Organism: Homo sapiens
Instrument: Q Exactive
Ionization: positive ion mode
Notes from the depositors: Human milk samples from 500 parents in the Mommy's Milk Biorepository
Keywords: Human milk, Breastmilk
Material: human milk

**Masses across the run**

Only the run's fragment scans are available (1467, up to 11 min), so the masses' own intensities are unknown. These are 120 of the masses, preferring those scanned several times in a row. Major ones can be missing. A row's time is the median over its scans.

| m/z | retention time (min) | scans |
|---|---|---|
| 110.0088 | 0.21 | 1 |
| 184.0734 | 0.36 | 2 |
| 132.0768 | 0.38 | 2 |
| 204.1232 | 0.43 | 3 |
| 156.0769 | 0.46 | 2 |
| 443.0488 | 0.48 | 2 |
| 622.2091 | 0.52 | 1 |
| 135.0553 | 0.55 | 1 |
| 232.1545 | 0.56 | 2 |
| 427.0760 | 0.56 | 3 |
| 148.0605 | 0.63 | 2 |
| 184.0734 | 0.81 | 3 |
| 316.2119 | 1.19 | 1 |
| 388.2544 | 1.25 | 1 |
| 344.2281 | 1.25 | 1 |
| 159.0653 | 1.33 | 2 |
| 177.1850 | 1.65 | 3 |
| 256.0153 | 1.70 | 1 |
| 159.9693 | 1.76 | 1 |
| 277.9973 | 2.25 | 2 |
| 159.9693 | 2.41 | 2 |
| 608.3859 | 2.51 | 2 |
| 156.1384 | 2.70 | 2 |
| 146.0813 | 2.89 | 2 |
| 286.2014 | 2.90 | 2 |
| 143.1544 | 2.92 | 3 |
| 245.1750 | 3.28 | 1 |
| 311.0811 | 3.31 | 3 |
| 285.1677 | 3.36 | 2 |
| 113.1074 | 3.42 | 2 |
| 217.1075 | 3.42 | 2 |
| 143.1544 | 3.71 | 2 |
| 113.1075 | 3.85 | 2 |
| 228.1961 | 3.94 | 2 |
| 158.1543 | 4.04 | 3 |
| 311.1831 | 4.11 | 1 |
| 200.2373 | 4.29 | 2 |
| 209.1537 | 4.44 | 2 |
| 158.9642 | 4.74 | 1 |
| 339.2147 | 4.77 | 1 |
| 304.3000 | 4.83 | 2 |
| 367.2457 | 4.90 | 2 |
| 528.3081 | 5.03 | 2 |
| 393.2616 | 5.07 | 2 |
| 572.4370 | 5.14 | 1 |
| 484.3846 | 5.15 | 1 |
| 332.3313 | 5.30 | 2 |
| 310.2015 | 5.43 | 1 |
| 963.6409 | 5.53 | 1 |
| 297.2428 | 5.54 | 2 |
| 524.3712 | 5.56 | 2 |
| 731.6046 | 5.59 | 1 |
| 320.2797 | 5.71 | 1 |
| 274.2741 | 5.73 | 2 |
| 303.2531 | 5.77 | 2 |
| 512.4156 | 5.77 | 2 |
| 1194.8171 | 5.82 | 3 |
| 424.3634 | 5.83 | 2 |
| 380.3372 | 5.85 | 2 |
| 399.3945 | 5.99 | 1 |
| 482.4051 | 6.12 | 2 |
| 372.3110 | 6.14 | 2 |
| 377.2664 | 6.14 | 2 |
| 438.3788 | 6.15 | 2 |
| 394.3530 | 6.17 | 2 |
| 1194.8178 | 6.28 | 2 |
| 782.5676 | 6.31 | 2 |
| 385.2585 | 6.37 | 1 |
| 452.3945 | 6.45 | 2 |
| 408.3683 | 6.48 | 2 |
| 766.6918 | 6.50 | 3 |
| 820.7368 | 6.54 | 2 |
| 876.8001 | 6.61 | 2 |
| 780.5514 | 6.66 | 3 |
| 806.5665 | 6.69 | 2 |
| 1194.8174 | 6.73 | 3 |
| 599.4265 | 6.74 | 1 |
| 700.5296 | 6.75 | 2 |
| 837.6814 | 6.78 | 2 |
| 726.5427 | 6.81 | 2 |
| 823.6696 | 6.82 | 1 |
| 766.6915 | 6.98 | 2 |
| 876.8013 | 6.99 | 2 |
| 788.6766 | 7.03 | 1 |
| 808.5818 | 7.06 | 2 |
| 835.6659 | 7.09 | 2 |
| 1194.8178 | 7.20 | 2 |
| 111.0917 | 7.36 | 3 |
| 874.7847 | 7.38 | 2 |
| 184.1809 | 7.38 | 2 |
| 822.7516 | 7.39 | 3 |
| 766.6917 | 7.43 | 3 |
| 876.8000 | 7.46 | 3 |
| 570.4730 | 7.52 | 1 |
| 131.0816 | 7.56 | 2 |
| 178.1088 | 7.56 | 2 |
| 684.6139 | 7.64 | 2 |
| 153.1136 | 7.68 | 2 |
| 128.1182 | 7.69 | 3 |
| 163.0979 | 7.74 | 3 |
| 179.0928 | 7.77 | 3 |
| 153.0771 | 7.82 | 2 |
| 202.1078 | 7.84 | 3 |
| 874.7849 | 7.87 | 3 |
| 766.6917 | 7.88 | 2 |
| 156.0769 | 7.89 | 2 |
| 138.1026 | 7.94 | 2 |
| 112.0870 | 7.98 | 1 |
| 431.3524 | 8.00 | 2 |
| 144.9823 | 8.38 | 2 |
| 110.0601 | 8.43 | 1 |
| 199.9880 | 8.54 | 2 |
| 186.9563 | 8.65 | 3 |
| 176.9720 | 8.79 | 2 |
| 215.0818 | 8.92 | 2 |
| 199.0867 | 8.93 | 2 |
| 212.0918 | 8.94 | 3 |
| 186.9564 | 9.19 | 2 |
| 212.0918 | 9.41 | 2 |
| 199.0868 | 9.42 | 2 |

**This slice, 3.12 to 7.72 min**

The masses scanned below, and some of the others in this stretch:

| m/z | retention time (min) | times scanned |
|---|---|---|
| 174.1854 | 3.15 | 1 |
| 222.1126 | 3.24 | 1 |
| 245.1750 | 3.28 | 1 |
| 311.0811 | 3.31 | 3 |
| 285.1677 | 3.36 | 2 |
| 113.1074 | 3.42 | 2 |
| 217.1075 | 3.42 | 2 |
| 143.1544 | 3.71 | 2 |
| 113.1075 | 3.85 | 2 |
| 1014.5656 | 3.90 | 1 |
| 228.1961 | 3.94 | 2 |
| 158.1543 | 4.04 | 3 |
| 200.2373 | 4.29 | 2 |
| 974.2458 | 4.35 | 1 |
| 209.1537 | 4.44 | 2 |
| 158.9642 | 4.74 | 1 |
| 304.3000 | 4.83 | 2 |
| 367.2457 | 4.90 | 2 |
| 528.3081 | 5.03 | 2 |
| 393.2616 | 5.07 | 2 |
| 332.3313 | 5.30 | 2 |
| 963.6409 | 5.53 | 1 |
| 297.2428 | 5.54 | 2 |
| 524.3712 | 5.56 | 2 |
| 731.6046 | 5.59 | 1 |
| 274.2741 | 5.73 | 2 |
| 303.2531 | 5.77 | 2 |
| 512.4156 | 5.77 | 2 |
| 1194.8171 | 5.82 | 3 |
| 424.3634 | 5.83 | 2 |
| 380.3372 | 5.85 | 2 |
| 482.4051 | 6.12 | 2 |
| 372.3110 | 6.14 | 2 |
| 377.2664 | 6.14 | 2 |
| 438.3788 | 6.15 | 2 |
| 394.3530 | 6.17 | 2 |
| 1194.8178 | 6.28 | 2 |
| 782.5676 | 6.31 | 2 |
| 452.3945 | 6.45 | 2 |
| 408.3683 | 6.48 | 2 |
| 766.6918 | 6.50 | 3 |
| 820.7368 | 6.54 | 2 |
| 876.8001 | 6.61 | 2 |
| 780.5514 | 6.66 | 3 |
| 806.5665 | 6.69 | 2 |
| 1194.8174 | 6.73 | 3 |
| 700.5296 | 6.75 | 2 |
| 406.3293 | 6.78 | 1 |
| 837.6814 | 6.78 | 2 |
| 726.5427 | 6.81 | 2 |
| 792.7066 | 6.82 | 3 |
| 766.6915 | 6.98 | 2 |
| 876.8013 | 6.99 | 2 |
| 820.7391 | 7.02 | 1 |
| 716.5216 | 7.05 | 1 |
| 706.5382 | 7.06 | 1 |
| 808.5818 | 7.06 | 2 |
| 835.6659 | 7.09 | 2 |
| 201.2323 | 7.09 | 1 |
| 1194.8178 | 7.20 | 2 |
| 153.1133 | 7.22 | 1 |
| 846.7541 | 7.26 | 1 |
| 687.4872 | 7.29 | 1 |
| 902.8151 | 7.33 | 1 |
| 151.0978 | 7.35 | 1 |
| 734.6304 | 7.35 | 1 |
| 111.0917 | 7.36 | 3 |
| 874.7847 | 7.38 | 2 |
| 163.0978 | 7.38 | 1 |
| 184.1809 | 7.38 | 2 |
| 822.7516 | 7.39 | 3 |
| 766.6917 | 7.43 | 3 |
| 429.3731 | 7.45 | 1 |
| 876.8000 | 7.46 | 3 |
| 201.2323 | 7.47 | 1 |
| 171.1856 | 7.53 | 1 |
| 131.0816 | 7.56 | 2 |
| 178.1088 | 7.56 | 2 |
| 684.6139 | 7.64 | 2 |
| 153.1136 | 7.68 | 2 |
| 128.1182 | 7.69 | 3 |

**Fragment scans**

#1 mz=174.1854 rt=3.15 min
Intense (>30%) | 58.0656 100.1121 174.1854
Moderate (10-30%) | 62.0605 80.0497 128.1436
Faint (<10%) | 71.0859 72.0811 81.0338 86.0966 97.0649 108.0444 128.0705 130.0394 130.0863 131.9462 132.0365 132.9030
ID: Ion C10H24NO+, likely [M+H]+ of C10H23NO; structure open. (p = 0.92). Likely class: Organonitrogen compounds.
Assigned peaks: 58.0656 C3H8N+; 62.0605 C2H8NO+; 71.0859 C5H11+; 72.0811 C4H10N+; 86.0966 C5H12N+ (C5H12O lost); 100.1121 C6H14N+ (C4H10O lost); 128.1436 C8H18N+ (C2H6O lost); 174.1854 C10H24NO+ precursor
Structure candidates for C10H23NO [M+H]+, most likely first: 2-(dibutylamino)ethanol, CCCCN(CCO)CCCC 0.32; not listed 0.68

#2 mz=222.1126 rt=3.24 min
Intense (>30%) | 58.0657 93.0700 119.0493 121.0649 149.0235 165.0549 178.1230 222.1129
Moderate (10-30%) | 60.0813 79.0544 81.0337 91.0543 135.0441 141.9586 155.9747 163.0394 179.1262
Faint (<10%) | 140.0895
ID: The ion is C12H16NO3+. (p = 0.99).
Assigned peaks: 58.0657 C3H8N+; 60.0813 C3H10N+; 79.0544 C6H7+; 81.0337 C5H5O+; 91.0543 C7H7+; 93.0700 C7H9+; 119.0493 C8H7O+; 121.0649 C8H9O+; 135.0441 C8H7O2+ (C4H9NO lost); 149.0235 C8H5O3+ (C4H11N lost); 163.0394 C9H7O3+ (C3H9N lost); 165.0549 C9H9O3+ (C3H7N lost); 178.1230 C11H16NO+ (CO2 lost); 222.1129 C12H16NO3+ precursor

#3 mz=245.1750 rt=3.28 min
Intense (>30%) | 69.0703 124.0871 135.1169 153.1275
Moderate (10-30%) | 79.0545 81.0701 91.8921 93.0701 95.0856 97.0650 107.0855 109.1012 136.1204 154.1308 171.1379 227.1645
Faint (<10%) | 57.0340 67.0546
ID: The ion is C13H25O4+. (p = 1.00).
Assigned peaks: 57.0340 C3H5O+; 67.0546 C5H7+; 69.0703 C5H9+; 79.0545 C6H7+; 81.0701 C6H9+; 93.0701 C7H9+; 95.0856 C7H11+; 97.0650 C6H9O+; 107.0855 C8H11+; 109.1012 C8H13+; 135.1169 C10H15+; 153.1275 C10H17O+ (C3H8O3 lost); 171.1379 C10H19O2+ (C3H6O2 lost); 227.1645 C13H23O3+ (H2O lost)

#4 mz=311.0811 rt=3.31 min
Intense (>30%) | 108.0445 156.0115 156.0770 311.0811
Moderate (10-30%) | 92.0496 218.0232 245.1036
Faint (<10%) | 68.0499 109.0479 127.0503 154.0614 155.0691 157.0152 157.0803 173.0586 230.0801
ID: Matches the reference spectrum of Sulfadimethoxine. Formula C12H14N4O4S, ion [M+H]+, structure O(C)c1nc(NS(=O)(=O)c2ccc(N)cc2)cc(OC)n1. The spectrum does not separate it from Sulfadoxine (COc1ncnc(NS(=O)(=O)c2ccc(N)cc2)c1OC). Belongs to Benzenoids > Benzene and substituted derivatives.
Assigned peaks: 92.0496 C6H6N+; 108.0445 C6H6NO+; 127.0503 C5H7N2O2+; 154.0614 C6H8N3O2+; 156.0115 C6H6NO2S+; 156.0770 C6H10N3O2+; 218.0232 C6H8N3O4S+ (C6H7N lost); 245.1036 C12H13N4O2+ (H2O2S lost); 311.0811 C12H15N4O4S+ precursor

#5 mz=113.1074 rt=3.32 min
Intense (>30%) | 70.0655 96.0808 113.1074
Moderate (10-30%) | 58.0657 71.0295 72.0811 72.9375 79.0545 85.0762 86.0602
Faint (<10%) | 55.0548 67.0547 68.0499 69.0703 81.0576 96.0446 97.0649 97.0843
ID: The ion is C6H13N2+. (p = 1.00).
Assigned peaks: 55.0548 C4H7+ (C2H6N2 lost); 58.0657 C3H8N+ (C3H5N lost); 67.0547 C5H7+ (CH6N2 lost); 68.0499 C4H6N+ (C2H7N lost); 69.0703 C5H9+ (CH4N2 lost); 70.0655 C4H8N+ (C2H5N lost); 72.0811 C4H10N+ (C2H3N lost); 85.0762 C4H9N2+ (C2H4 lost); 96.0808 C6H10N+ (NH3 lost); 113.1074 C6H13N2+ precursor

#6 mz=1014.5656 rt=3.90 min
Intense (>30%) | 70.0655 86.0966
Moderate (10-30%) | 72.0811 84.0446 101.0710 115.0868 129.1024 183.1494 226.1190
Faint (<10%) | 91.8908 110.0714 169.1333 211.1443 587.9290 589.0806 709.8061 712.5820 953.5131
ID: By mass alone: 169.1333 C9H17N2O+, 129.1024 C6H13N2O+, 115.0868 C5H11N2O+, 110.0714 C5H8N3+, 101.0710 C4H9N2O+, 86.0966 C5H12N+, 84.0446 C4H6NO+, 72.0811 C4H10N+, 70.0655 C4H8N+. Often a marker: 86.0966 (leucine or isoleucine immonium), 84.0446 (glutamate or glutamine fragment), 70.0655 (proline immonium); isomers are possible.

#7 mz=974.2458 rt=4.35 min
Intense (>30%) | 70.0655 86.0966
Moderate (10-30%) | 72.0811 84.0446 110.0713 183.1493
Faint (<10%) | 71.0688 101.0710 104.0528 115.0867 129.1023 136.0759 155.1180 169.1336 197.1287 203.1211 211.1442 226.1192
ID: By mass alone: 169.1336 C9H17N2O+, 155.1180 C8H15N2O+, 129.1023 C6H13N2O+, 115.0867 C5H11N2O+, 110.0713 C5H8N3+, 101.0710 C4H9N2O+, 86.0966 C5H12N+, 84.0446 C4H6NO+, 72.0811 C4H10N+, 70.0655 C4H8N+. Often a marker: 86.0966 (leucine or isoleucine immonium), 84.0446 (glutamate or glutamine fragment), 70.0655 (proline immonium); isomers are possible.

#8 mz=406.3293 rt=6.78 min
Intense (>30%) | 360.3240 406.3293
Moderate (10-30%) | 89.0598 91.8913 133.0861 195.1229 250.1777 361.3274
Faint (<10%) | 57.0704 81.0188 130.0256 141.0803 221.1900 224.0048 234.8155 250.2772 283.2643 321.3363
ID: Ion C23H45NNaO3+, likely [M+Na]+ of C23H45NO3; structure open. Another ion of the same compound would help confirm this. (p = 0.92).
Assigned peaks: 57.0704 C4H9+; 221.1900 C15H25O+; 250.1777 C13H25NNaO2+; 283.2643 C18H35O2+; 360.3240 C22H43NNaO+ (CH2O2 lost); 406.3293 C23H45NNaO3+ precursor

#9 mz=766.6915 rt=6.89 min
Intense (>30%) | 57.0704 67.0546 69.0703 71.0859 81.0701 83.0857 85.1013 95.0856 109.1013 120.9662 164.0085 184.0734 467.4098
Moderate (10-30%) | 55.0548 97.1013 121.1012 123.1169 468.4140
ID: Level 4: C47H92NO6+.
Assigned peaks: 55.0548 C4H7+; 57.0704 C4H9+; 67.0546 C5H7+; 69.0703 C5H9+; 71.0859 C5H11+; 81.0701 C6H9+; 83.0857 C6H11+; 85.1013 C6H13+; 95.0856 C7H11+; 97.1013 C7H13+; 109.1013 C8H13+; 121.1012 C9H13+; 123.1169 C9H15+; 467.4098 C29H55O4+

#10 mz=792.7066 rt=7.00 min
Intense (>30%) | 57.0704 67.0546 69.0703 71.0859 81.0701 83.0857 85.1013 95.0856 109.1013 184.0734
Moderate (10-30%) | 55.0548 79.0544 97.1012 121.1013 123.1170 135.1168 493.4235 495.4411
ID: [M+NH4]+ of TG 46:2, C49H90O6 (rule-based lipid annotation).
Assigned peaks: 55.0548 C4H7+; 57.0704 C4H9+; 67.0546 C5H7+; 69.0703 C5H9+; 71.0859 C5H11+; 79.0544 C6H7+; 81.0701 C6H9+; 83.0857 C6H11+; 85.1013 C6H13+; 95.0856 C7H11+; 97.1012 C7H13+; 109.1013 C8H13+; 121.1013 C9H13+; 123.1170 C9H15+; 135.1168 C10H15+; 495.4411 C31H59O4+

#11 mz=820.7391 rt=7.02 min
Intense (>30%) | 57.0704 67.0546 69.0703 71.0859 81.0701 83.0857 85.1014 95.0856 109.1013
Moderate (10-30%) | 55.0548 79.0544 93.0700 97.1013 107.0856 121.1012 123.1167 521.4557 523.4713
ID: Level 3: TG 48:2 | C51H94O6 | [M+NH4]+.
Assigned peaks: 55.0548 C4H7+; 57.0704 C4H9+; 67.0546 C5H7+; 69.0703 C5H9+; 71.0859 C5H11+; 79.0544 C6H7+; 81.0701 C6H9+; 83.0857 C6H11+; 85.1014 C6H13+; 93.0700 C7H9+; 95.0856 C7H11+; 97.1013 C7H13+; 107.0856 C8H11+; 109.1013 C8H13+; 121.1012 C9H13+; 123.1167 C9H15+; 521.4557 C33H61O4+; 523.4713 C33H63O4+

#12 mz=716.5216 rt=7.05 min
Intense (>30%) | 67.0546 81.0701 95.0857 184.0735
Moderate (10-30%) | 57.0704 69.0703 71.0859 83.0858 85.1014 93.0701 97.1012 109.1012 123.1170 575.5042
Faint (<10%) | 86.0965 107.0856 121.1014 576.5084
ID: The ion is C39H75NO8P+. (p = 1.00). Likely class: Glycerophospholipids.
Assigned peaks: 57.0704 C4H9+; 67.0546 C5H7+; 69.0703 C5H9+; 71.0859 C5H11+; 81.0701 C6H9+; 83.0858 C6H11+; 85.1014 C6H13+; 86.0965 C5H12N+; 93.0701 C7H9+; 95.0857 C7H11+; 97.1012 C7H13+; 107.0856 C8H11+; 109.1012 C8H13+; 121.1014 C9H13+; 123.1170 C9H15+; 184.0735 C5H15NO4P+; 575.5042 C37H67O4+

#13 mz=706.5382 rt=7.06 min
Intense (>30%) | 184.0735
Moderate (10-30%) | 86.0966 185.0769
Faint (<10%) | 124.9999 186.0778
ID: PC 30:0, C38H76NO8P, [M+H]+; phosphatidylcholine by its class-specific fragments.
Assigned peaks: 86.0966 C5H12N+; 124.9999 C2H6O4P+; 184.0735 C5H15NO4P+

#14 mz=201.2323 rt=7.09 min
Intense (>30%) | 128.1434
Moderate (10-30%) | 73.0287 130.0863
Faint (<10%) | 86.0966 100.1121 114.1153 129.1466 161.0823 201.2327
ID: Ion C12H29N2+, likely [M+H]+ of C12H28N2; structure open. (p = 0.94). Likely class: Organonitrogen compounds.
Assigned peaks: 86.0966 C5H12N+; 128.1434 C8H18N+ (C4H11N lost); 201.2327 C12H29N2+ precursor
Structure candidates for C12H28N2 [M+H]+, most likely first: N,N,N',N'-tetraethylbutane-1,4-diamine, CCN(CC)CCCCN(CC)CC 0.41; not listed 0.59

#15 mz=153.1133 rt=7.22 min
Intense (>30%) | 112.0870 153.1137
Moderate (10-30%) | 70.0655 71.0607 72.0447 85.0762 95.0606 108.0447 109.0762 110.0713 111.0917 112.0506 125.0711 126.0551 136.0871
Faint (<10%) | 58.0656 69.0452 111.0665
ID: The ion is C7H13N4+. (p = 0.98).
Assigned peaks: 58.0656 C3H8N+ (C4H5N3 lost); 69.0452 C3H5N2+ (C4H8N2 lost); 70.0655 C4H8N+ (C3H5N3 lost); 71.0607 C3H7N2+ (C4H6N2 lost); 85.0762 C4H9N2+ (C3H4N2 lost); 95.0606 C5H7N2+ (C2H6N2 lost); 109.0762 C6H9N2+ (CH4N2 lost); 110.0713 C5H8N3+ (C2H5N lost); 111.0665 C4H7N4+ (C3H6 lost); 111.0917 C6H11N2+ (CH2N2 lost); 112.0870 C5H10N3+ (C2H3N lost); 136.0871 C7H10N3+ (NH3 lost); 153.1137 C7H13N4+ precursor

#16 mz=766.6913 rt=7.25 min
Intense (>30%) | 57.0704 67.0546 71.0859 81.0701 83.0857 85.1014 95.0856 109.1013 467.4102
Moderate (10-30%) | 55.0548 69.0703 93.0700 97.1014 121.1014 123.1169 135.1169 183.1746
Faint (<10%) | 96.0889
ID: Lipid: TG 44:1 (C47H88O6, [M+NH4]+).
Assigned peaks: 55.0548 C4H7+; 57.0704 C4H9+; 67.0546 C5H7+; 69.0703 C5H9+; 71.0859 C5H11+; 81.0701 C6H9+; 83.0857 C6H11+; 85.1014 C6H13+; 93.0700 C7H9+; 95.0856 C7H11+; 97.1014 C7H13+; 109.1013 C8H13+; 121.1014 C9H13+; 123.1169 C9H15+; 135.1169 C10H15+; 183.1746 C12H23O+; 467.4102 C29H55O4+

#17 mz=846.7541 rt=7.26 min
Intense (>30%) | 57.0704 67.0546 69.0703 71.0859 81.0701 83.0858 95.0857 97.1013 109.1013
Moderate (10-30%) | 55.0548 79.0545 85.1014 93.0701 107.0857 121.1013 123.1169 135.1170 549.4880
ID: Ion C53H100NO6+, likely [M+NH4]+ of C53H96O6; structure open. (p = 0.98). Likely class: Glycerolipids.
Assigned peaks: 55.0548 C4H7+; 57.0704 C4H9+; 67.0546 C5H7+; 69.0703 C5H9+; 71.0859 C5H11+; 79.0545 C6H7+; 81.0701 C6H9+; 83.0858 C6H11+; 85.1014 C6H13+; 93.0701 C7H9+; 95.0857 C7H11+; 97.1013 C7H13+; 107.0857 C8H11+; 109.1013 C8H13+; 121.1013 C9H13+; 123.1169 C9H15+; 135.1170 C10H15+; 549.4880 C35H65O4+

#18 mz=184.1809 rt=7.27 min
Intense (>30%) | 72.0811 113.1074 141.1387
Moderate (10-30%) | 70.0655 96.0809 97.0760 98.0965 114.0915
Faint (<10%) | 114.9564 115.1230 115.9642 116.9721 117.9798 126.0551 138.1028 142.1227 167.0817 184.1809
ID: The ion is C10H22N3+. (p = 0.94).
Assigned peaks: 70.0655 C4H8N+; 72.0811 C4H10N+; 96.0809 C6H10N+ (C4H12N2 lost); 97.0760 C5H9N2+ (C5H13N lost); 98.0965 C6H12N+ (C4H10N2 lost); 113.1074 C6H13N2+ (C4H9N lost); 115.1230 C6H15N2+ (C4H7N lost); 141.1387 C8H17N2+ (C2H5N lost); 184.1809 C10H22N3+ precursor

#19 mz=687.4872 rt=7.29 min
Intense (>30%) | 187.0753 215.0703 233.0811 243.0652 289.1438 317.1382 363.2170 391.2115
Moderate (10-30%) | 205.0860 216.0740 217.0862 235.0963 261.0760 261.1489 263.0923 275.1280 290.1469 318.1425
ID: Best ion formula, uncertain: C37H68NO10+. The selected precursor is its M+1 isotope peak. (p = 0.56)

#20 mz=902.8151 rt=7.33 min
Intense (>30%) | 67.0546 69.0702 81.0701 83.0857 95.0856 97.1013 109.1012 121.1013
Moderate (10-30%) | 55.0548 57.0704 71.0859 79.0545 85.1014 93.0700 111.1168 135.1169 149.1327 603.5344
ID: Level 3: TG 54:3 | C57H104O6 | [M+NH4]+. Only the total of carbons and double bonds is known.
Assigned peaks: 55.0548 C4H7+; 57.0704 C4H9+; 67.0546 C5H7+; 69.0702 C5H9+; 71.0859 C5H11+; 79.0545 C6H7+; 81.0701 C6H9+; 83.0857 C6H11+; 85.1014 C6H13+; 93.0700 C7H9+; 95.0856 C7H11+; 97.1013 C7H13+; 109.1012 C8H13+; 111.1168 C8H15+; 121.1013 C9H13+; 135.1169 C10H15+; 149.1327 C11H17+; 603.5344 C39H71O4+

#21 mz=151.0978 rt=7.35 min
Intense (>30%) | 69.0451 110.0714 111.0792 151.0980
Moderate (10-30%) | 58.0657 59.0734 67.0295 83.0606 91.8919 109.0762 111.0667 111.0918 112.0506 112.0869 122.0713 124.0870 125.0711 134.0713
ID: The ion is C7H11N4+. (p = 0.99).
Assigned peaks: 58.0657 C3H8N+ (C4H3N3 lost); 67.0295 C3H3N2+ (C4H8N2 lost); 69.0451 C3H5N2+ (C4H6N2 lost); 83.0606 C4H7N2+ (C3H4N2 lost); 109.0762 C6H9N2+ (CH2N2 lost); 110.0714 C5H8N3+ (C2H3N lost); 111.0667 C4H7N4+ (C3H4 lost); 111.0918 C6H11N2+ (CN2 lost); 112.0869 C5H10N3+ (C2HN lost); 122.0713 C6H8N3+ (CH3N lost); 124.0870 C6H10N3+ (HCN lost); 134.0713 C7H8N3+ (NH3 lost); 151.0980 C7H11N4+ precursor

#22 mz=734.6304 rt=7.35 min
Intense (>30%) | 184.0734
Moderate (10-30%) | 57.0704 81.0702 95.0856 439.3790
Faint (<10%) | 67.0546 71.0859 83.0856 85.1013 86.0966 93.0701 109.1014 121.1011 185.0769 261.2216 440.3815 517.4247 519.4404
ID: Lipid: TG 42:3 (C45H80O6, [M+NH4]+).
Assigned peaks: 57.0704 C4H9+; 67.0546 C5H7+; 71.0859 C5H11+; 81.0702 C6H9+; 83.0856 C6H11+; 85.1013 C6H13+; 95.0856 C7H11+; 109.1014 C8H13+; 261.2216 C18H29O+; 439.3790 C27H51O4+; 517.4247 C33H57O4+; 519.4404 C33H59O4+

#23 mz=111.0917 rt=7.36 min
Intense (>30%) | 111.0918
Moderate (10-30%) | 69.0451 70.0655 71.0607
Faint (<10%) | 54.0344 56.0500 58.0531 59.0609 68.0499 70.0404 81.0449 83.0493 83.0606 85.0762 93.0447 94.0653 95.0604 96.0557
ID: The ion is C6H11N2+. (p = 1.00).
Assigned peaks: 54.0344 C3H4N+ (C3H7N lost); 56.0500 C3H6N+ (C3H5N lost); 59.0609 C2H7N2+ (C4H4 lost); 68.0499 C4H6N+ (C2H5N lost); 69.0451 C3H5N2+ (C3H6 lost); 70.0655 C4H8N+ (C2H3N lost); 71.0607 C3H7N2+ (C3H4 lost); 81.0449 C4H5N2+ (C2H6 lost); 83.0606 C4H7N2+ (C2H4 lost); 85.0762 C4H9N2+ (C2H2 lost); 94.0653 C6H8N+ (NH3 lost); 95.0604 C5H7N2+ (CH4 lost); 111.0918 C6H11N2+ precursor

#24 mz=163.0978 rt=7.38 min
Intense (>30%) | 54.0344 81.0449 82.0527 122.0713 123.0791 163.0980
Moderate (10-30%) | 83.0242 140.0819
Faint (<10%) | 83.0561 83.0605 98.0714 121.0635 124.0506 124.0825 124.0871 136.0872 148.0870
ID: The ion is C8H11N4+. (p = 1.00).
Assigned peaks: 54.0344 C3H4N+; 81.0449 C4H5N2+ (C4H6N2 lost); 98.0714 C4H8N3+ (C4H3N lost); 122.0713 C6H8N3+ (C2H3N lost); 123.0791 C6H9N3+•; 124.0871 C6H10N3+ (C2HN lost); 136.0872 C7H10N3+ (HCN lost); 163.0980 C8H11N4+ precursor

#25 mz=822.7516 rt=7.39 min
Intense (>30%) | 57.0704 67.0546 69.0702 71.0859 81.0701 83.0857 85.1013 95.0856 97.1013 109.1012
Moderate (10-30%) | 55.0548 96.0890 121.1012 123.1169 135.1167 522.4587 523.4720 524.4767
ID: Lipid: TG 48:1 (C51H96O6, [M+NH4]+).
Assigned peaks: 55.0548 C4H7+; 57.0704 C4H9+; 67.0546 C5H7+; 69.0702 C5H9+; 71.0859 C5H11+; 81.0701 C6H9+; 83.0857 C6H11+; 85.1013 C6H13+; 95.0856 C7H11+; 97.1013 C7H13+; 109.1012 C8H13+; 121.1012 C9H13+; 123.1169 C9H15+; 135.1167 C10H15+; 523.4720 C33H63O4+

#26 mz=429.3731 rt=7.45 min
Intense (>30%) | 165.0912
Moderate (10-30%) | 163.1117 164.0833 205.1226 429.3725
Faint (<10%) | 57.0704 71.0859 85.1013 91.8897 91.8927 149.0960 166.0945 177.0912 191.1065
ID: The ion is C29H49O2+. (p = 0.98).
Assigned peaks: 57.0704 C4H9+; 71.0859 C5H11+; 85.1013 C6H13+; 149.0960 C10H13O+; 163.1117 C11H15O+; 164.0833 C10H12O2+•; 165.0912 C10H13O2+; 177.0912 C11H13O2+; 191.1065 C12H15O2+; 205.1226 C13H17O2+; 429.3725 C29H49O2+ precursor
Structure candidates for C29H48O2 [M+H]+, most likely first: Cc1c(C)c2c(c(C)c1O)CCC(C)(C=CCC(C)CCCC(C)CCCC(C)C)O2 0.26; not listed 0.74

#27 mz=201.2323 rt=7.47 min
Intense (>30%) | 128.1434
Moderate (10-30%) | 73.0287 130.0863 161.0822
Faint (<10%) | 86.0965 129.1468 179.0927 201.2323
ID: Ion C12H29N2+, likely [M+H]+ of C12H28N2; structure open. (p = 0.94). Likely class: Organonitrogen compounds.
Assigned peaks: 86.0965 C5H12N+; 128.1434 C8H18N+ (C4H11N lost); 201.2323 C12H29N2+ precursor
Structure candidates for C12H28N2 [M+H]+, most likely first: N,N,N',N'-tetraethylbutane-1,4-diamine, CCN(CC)CCCCN(CC)CC 0.41; not listed 0.59

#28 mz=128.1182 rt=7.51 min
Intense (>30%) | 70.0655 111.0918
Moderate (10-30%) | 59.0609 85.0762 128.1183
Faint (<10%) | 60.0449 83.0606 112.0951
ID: The ion is C6H14N3+. (p = 1.00).
Assigned peaks: 59.0609 C2H7N2+ (C4H7N lost); 70.0655 C4H8N+ (C2H6N2 lost); 83.0606 C4H7N2+ (C2H7N lost); 85.0762 C4H9N2+ (C2H5N lost); 111.0918 C6H11N2+ (NH3 lost); 128.1183 C6H14N3+ precursor
Structure candidates for C6H13N3 [M+H]+, most likely first: 2-(2-methyl-4,5-dihydroimidazol-1-yl)ethanamine, CC1=NCCN1CCN 0.10; not listed 0.90

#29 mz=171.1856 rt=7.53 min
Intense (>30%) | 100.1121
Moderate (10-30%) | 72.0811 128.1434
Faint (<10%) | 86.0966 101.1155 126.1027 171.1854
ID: The ion is C10H23N2+. (p = 1.00).
Assigned peaks: 72.0811 C4H10N+ (C6H13N lost); 86.0966 C5H12N+ (C5H11N lost); 100.1121 C6H14N+ (C4H9N lost); 128.1434 C8H18N+ (C2H5N lost); 171.1854 C10H23N2+ precursor

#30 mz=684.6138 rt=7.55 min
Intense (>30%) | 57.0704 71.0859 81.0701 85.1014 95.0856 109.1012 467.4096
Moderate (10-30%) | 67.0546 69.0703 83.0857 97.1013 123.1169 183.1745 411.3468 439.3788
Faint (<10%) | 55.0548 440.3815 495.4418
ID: Lipid: TG 38:0 (C41H78O6, [M+NH4]+).
Assigned peaks: 55.0548 C4H7+; 57.0704 C4H9+; 67.0546 C5H7+; 69.0703 C5H9+; 71.0859 C5H11+; 81.0701 C6H9+; 83.0857 C6H11+; 85.1014 C6H13+; 95.0856 C7H11+; 97.1013 C7H13+; 109.1012 C8H13+; 123.1169 C9H15+; 183.1745 C12H23O+; 411.3468 C25H47O4+; 439.3788 C27H51O4+; 467.4096 C29H55O4+; 495.4418 C31H59O4+

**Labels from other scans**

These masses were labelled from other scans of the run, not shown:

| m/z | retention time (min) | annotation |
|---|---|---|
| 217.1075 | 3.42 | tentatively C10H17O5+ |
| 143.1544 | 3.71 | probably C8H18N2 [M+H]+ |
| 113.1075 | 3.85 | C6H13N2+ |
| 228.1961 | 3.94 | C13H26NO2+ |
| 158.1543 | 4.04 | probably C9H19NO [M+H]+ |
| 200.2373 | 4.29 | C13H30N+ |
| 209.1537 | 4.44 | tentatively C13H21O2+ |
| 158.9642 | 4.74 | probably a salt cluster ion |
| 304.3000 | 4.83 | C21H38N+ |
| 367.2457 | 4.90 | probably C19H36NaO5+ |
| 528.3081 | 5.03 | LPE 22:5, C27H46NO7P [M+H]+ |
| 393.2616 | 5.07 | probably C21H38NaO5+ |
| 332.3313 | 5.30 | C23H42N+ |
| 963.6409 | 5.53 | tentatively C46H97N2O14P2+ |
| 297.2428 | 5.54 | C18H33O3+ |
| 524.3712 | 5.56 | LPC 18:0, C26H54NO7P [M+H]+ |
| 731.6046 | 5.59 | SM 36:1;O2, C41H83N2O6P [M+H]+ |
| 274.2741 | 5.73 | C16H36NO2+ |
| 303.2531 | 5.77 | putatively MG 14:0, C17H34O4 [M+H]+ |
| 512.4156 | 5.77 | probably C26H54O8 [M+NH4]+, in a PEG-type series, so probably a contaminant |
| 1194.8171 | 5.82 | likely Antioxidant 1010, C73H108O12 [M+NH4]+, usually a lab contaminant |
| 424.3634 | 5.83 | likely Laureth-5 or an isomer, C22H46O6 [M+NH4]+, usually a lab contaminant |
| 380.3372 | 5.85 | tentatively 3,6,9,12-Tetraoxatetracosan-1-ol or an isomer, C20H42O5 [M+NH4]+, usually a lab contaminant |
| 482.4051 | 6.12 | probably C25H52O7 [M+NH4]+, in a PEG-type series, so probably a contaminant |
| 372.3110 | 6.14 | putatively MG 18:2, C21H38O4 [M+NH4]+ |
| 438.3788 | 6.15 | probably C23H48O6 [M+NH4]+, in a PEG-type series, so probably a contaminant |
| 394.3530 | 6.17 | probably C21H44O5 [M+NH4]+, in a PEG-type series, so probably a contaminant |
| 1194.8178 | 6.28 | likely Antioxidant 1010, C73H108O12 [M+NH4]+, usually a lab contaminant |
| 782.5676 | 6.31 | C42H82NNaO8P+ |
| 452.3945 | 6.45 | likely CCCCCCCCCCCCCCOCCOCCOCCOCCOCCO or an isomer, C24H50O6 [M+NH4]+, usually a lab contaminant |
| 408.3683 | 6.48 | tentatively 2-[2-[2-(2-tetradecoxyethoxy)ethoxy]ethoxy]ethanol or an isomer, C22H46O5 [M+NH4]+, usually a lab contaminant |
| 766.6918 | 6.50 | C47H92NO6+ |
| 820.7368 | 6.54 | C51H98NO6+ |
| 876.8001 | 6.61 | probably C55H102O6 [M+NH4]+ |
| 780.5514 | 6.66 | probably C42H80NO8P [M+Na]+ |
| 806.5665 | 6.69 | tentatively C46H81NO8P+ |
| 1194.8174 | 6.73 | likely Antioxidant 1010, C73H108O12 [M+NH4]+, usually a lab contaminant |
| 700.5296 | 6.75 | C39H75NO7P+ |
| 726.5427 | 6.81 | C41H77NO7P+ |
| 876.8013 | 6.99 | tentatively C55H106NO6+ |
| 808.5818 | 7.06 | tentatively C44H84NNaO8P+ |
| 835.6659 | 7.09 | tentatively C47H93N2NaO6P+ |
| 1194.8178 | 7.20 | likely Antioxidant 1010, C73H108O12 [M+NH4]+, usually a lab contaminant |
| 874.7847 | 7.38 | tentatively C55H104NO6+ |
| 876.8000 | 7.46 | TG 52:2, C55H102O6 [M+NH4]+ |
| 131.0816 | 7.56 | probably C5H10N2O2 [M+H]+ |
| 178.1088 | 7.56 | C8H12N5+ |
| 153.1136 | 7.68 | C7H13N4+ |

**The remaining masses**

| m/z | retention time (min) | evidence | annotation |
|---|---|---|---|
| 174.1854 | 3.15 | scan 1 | probably C10H23NO [M+H]+ |
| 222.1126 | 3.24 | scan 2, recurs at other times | C12H16NO3+ (perhaps background, or a peak's tail) |
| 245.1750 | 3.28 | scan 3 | C13H25O4+ |
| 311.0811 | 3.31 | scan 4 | putatively Sulfadimethoxine or an isomer, C12H14N4O4S [M+H]+, often an added standard |
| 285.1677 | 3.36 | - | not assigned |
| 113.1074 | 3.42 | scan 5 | C6H13N2+ |
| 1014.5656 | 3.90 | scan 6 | not assigned |
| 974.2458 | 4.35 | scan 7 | not assigned |
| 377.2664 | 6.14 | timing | probably [M+Na]+ of the molecule that gives 372.3110 (putatively MG 18:2) |
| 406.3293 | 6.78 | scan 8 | probably C23H45NO3 [M+Na]+ |
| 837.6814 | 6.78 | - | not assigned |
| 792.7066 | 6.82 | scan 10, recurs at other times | TG 46:2, C49H90O6 [M+NH4]+ (perhaps background, or a peak's tail) |
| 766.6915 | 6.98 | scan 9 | C47H92NO6+ |
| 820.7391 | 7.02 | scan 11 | TG 48:2, C51H94O6 [M+NH4]+ |
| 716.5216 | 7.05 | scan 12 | C39H75NO8P+ |
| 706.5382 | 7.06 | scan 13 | PC 30:0, C38H76NO8P [M+H]+ |
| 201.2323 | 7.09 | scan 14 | probably C12H28N2 [M+H]+ |
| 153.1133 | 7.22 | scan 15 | C7H13N4+ |
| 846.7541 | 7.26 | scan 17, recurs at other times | probably C53H96O6 [M+NH4]+ (perhaps background, or a peak's tail) |
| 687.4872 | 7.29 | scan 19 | perhaps an isotope peak of C37H68NO10+ |
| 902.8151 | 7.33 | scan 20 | TG 54:3, C57H104O6 [M+NH4]+ |
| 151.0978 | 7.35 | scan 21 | C7H11N4+ |
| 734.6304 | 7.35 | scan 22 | TG 42:3, C45H80O6 [M+NH4]+ |
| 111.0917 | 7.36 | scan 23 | C6H11N2+ |
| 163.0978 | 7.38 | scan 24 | C8H11N4+ |
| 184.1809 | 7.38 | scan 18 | C10H22N3+ |
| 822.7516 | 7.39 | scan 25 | TG 48:1, C51H96O6 [M+NH4]+ |
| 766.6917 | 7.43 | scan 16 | TG 44:1, C47H88O6 [M+NH4]+ |
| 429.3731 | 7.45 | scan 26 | C29H49O2+ |
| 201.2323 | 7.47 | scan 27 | probably C12H28N2 [M+H]+ |
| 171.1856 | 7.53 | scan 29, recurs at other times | C10H23N2+ (perhaps background, or a peak's tail) |
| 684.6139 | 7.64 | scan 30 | TG 38:0, C41H78O6 [M+NH4]+ |
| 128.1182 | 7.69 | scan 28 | C6H14N3+ |

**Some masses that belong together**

- At 6.14 min, 2 masses probably come from one molecule, putatively MG 18:2 (C21H38O4): 372.3110 [M+NH4]+ and 377.2664 [M+Na]+.